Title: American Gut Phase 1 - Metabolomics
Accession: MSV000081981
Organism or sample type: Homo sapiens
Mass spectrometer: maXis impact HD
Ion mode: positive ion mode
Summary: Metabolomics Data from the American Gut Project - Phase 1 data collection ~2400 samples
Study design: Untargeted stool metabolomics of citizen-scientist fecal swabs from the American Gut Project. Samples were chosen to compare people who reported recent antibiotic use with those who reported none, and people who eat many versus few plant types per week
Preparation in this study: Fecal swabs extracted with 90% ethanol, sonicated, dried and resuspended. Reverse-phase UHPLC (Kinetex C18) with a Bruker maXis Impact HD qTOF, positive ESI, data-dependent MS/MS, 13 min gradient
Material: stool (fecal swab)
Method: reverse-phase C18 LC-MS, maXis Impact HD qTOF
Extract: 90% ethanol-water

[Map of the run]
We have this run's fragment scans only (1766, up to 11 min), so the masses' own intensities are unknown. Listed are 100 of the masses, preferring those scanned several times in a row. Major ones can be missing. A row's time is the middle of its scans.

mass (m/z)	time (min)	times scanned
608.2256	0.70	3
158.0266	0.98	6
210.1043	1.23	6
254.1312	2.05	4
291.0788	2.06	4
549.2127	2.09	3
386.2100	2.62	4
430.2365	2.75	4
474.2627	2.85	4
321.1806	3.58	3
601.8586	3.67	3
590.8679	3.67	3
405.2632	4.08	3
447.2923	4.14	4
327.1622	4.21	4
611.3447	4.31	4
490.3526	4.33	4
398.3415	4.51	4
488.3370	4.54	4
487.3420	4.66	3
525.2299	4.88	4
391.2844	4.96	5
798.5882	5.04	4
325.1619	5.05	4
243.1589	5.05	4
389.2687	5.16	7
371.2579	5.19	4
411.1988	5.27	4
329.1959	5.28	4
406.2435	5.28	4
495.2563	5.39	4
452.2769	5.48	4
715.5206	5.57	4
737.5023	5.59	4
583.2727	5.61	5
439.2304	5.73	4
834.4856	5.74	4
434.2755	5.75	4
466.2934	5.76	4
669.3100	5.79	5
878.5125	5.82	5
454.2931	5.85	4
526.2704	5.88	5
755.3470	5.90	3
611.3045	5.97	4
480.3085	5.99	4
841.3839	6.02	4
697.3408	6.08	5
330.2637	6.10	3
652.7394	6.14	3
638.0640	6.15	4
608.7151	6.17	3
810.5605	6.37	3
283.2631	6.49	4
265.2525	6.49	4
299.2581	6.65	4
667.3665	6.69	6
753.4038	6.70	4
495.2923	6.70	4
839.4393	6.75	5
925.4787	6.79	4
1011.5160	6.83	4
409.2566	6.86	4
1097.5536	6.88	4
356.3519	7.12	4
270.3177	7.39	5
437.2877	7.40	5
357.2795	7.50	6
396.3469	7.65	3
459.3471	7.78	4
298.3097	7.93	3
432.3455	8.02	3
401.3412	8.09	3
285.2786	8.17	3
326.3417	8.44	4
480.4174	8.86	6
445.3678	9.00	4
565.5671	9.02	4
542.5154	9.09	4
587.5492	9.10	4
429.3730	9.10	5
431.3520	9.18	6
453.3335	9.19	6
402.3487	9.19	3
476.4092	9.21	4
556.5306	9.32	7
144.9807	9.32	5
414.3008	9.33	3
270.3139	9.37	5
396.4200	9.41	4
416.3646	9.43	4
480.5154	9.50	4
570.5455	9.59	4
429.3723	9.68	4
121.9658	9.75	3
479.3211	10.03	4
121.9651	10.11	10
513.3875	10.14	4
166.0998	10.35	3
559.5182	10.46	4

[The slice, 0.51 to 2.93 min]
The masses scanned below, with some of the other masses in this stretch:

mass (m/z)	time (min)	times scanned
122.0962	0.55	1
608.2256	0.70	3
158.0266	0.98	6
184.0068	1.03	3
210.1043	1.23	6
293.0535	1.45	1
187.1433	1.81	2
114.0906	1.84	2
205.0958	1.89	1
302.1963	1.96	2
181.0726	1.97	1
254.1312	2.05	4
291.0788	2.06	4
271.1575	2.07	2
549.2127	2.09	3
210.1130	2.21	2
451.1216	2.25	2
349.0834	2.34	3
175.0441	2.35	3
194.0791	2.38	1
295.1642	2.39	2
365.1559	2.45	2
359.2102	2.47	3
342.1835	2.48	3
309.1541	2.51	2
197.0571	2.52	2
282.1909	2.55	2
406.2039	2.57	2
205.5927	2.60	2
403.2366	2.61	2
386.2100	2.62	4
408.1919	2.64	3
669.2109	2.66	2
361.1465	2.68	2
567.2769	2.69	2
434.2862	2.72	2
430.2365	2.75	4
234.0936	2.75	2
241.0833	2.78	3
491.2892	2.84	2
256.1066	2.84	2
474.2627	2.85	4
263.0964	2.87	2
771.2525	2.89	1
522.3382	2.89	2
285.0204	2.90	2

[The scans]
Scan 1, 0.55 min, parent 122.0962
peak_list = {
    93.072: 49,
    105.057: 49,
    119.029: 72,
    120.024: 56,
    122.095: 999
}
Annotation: Best ion formula, uncertain: C8H12N+.

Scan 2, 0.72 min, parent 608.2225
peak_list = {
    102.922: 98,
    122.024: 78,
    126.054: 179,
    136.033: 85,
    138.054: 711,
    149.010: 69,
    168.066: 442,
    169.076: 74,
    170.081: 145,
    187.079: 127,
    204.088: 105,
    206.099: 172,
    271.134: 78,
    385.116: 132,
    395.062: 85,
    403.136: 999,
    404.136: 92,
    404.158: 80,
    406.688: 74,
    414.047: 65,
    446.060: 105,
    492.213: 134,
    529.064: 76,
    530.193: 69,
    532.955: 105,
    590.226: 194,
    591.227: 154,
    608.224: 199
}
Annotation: Low-mass fragments fit 170.081 C8H12NO3+, 168.066 C8H10NO3+, 126.054 C6H8NO2+. No confident formula. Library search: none.

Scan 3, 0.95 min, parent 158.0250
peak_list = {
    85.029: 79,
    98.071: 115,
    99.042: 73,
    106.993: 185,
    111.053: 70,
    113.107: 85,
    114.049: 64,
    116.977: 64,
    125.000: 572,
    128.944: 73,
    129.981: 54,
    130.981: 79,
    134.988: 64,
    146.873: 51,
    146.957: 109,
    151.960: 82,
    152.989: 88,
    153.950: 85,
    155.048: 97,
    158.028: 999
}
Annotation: No confident formula. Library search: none.

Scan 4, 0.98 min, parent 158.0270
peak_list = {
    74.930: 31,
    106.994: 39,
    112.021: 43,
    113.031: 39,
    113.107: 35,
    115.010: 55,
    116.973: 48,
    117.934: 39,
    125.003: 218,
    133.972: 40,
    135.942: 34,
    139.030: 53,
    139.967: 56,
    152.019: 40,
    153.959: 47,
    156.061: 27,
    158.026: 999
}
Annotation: Best ion formula, uncertain: C6H8NO2S+. This spectrum alone may not be enough to confirm it.

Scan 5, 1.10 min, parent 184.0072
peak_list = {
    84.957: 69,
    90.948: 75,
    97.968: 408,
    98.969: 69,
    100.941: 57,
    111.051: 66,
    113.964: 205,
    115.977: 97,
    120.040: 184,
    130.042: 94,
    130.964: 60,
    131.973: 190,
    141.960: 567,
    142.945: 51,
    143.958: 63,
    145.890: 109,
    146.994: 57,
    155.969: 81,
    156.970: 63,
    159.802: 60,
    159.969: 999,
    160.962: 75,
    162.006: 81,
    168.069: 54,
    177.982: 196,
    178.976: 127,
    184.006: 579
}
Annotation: Likely inorganic or metal-containing ion.

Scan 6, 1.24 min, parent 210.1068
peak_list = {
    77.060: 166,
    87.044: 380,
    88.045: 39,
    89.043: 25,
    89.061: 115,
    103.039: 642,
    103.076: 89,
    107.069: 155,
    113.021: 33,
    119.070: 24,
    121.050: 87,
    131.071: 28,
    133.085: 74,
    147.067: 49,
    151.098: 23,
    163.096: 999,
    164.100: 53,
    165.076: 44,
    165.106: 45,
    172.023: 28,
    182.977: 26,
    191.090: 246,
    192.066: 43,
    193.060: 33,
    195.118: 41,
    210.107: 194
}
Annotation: Low-mass fragments fit 103.039 C4H7O3+, 77.060 C3H9O2+. No confident formula. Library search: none.

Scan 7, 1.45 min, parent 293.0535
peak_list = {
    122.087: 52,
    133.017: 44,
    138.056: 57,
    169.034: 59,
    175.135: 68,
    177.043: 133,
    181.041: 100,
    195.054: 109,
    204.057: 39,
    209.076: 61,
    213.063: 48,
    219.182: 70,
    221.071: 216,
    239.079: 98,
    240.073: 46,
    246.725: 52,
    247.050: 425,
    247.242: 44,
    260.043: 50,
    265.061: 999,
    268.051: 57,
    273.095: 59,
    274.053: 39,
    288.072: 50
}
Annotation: Likely metal adduct ion.

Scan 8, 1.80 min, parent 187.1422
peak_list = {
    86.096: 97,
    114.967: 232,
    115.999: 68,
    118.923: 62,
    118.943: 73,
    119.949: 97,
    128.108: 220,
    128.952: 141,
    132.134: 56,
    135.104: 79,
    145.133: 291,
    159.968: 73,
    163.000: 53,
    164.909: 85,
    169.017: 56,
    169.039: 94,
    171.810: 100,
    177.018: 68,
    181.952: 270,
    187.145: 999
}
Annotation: Low-mass fragments fit 145.133 C7H17N2O+, 86.096 C5H12N+. Commonly read as 86.096 (leucine or isoleucine immonium), though other structures fit. No confident formula. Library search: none.

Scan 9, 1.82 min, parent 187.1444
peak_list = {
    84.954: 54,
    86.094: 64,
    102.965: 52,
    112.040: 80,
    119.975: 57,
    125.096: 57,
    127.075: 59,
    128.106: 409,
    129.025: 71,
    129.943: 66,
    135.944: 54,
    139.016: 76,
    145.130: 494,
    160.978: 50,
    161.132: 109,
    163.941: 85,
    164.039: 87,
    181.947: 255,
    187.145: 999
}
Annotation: Low-mass fragments fit 127.075 C7H11O2+, 125.096 C8H13O+. No confident formula. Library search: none.

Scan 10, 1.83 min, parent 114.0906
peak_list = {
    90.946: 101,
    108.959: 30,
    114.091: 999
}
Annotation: Best ion formula, uncertain: C6H12NO+. A better scan would help confirm this.

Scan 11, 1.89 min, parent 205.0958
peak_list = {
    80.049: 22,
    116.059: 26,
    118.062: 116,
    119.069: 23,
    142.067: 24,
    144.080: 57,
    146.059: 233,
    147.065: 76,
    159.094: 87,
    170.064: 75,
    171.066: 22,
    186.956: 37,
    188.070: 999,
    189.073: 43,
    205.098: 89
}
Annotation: Neutral losses: NH3 to 188.070. Low-mass fragments fit 144.080 C10H10N+. No confident formula. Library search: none.

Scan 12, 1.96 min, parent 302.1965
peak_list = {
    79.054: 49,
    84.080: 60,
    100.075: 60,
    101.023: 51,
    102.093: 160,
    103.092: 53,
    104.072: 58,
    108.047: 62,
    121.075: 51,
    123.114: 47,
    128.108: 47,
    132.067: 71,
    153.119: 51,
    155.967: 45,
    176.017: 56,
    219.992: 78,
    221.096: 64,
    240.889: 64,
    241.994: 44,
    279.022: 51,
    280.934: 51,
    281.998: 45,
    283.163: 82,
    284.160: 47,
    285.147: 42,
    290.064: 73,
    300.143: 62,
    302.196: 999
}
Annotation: Best ion formula, uncertain: C15H28NO5+. A better scan would help confirm this.

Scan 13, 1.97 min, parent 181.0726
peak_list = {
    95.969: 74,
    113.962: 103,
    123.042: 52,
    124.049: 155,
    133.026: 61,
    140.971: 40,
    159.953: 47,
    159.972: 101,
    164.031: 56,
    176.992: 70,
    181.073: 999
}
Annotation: Best ion formula, uncertain: C7H9N4O2+. A better scan would help confirm this.

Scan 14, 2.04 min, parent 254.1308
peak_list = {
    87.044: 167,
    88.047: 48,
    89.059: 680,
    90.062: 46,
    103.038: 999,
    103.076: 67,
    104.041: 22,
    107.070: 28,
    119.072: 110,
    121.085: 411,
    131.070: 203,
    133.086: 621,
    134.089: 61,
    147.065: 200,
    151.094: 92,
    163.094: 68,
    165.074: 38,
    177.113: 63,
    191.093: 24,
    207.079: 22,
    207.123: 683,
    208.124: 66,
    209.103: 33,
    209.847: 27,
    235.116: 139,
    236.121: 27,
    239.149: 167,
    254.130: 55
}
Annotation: No confident formula. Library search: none.

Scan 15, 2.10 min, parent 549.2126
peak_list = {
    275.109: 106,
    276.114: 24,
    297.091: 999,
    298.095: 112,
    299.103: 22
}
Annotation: Candidate ion formulas, none certain: C26H38NaO9S+, score 0.48. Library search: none.

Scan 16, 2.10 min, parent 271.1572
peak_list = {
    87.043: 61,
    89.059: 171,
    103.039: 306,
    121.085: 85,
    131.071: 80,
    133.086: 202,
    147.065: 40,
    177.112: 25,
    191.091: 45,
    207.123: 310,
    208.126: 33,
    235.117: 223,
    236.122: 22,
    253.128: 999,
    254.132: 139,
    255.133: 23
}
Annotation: Low-mass fragments fit 121.085 C5H13O3+. No confident formula. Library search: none.

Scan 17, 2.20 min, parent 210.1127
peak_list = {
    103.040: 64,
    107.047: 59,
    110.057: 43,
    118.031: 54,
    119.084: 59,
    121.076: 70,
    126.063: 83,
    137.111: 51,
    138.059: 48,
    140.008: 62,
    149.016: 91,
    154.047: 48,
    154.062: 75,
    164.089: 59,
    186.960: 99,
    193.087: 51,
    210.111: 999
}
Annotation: Best ion formula, uncertain: C11H16NO3+. A better scan would help confirm this.

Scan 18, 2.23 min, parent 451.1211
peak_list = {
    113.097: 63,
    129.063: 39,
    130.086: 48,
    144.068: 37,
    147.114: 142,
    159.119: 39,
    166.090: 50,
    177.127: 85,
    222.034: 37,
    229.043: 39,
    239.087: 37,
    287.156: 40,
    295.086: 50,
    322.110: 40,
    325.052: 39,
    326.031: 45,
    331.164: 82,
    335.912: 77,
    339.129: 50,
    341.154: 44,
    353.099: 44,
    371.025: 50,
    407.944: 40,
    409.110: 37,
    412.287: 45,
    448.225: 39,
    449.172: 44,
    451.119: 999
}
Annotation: Neutral losses: C2H2O to 409.110. Low-mass fragments fit 130.086 C6H12NO2+. No confident formula. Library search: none.

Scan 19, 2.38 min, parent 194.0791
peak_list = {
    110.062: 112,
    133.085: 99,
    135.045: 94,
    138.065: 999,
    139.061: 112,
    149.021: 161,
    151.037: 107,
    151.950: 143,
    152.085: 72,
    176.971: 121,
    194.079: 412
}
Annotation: Tentatively Levetiracetam acid, CCC(C(=O)O)N1CCCC1=O (C8H13NO3, [M+Na]+). Another ion of the same compound would help confirm this.
Peak formulas, by exact mass:
194.079: C8H13NNaO3+ precursor
151.037: C6H8NaO3+ (C2H5N lost)
149.021: C6H6NaO3+ (C2H7N lost)
139.061: C7H9NO2+•

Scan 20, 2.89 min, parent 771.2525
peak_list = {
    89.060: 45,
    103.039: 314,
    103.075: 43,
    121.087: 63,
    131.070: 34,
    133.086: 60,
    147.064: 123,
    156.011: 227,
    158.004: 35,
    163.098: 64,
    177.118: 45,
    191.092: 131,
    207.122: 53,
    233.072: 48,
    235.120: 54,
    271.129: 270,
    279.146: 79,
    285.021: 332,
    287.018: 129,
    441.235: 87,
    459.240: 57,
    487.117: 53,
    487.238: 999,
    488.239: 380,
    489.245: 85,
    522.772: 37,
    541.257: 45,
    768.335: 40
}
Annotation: Low-mass fragments fit 133.086 C6H13O3+, 103.039 C4H7O3+. No confident formula. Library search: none.

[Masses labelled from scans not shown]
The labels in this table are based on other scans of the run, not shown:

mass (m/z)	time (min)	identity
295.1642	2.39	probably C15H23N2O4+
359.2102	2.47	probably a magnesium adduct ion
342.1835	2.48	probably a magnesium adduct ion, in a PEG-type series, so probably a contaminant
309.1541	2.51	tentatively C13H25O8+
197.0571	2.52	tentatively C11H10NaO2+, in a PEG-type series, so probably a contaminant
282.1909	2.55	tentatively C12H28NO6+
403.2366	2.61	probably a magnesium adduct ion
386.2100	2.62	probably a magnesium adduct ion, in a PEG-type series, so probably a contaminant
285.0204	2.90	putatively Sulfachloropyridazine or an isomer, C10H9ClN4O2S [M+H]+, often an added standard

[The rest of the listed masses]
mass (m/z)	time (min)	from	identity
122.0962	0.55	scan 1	tentatively C8H12N+
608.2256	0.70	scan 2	no label
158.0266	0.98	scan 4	tentatively C6H8NO2S+
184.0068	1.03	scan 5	probably an inorganic or metal-containing ion
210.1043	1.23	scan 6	no label
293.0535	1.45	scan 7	probably a metal adduct ion
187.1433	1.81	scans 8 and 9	no label
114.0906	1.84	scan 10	tentatively C6H12NO+
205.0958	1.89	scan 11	no label
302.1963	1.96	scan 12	tentatively C15H28NO5+
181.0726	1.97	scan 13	tentatively C7H9N4O2+
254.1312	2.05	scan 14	no label
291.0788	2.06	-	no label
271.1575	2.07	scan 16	no label
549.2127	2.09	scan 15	no label
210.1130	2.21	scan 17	tentatively C11H16NO3+
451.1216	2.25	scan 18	no label
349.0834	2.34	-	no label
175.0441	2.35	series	probably an ethoxylated polymer, in a series 44.026 Da apart in neutral mass
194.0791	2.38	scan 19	tentatively Levetiracetam acid, C8H13NO3 [M+Na]+
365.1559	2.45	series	probably an ethoxylated polymer, in a series 44.026 Da apart in neutral mass
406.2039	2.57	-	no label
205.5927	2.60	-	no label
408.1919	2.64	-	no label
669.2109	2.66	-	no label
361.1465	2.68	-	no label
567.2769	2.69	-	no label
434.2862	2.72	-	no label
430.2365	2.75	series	probably an ethoxylated polymer, in a series 44.026 Da apart in neutral mass
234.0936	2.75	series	probably an ethoxylated polymer, in a series 44.026 Da apart in neutral mass
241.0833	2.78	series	probably an ethoxylated polymer, in a series 44.026 Da apart in neutral mass
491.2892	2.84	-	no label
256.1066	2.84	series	probably an ethoxylated polymer, in a series 44.026 Da apart in neutral mass
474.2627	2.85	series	probably an ethoxylated polymer, in a series 44.026 Da apart in neutral mass
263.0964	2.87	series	probably an ethoxylated polymer, in a series 44.026 Da apart in neutral mass
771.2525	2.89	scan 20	no label
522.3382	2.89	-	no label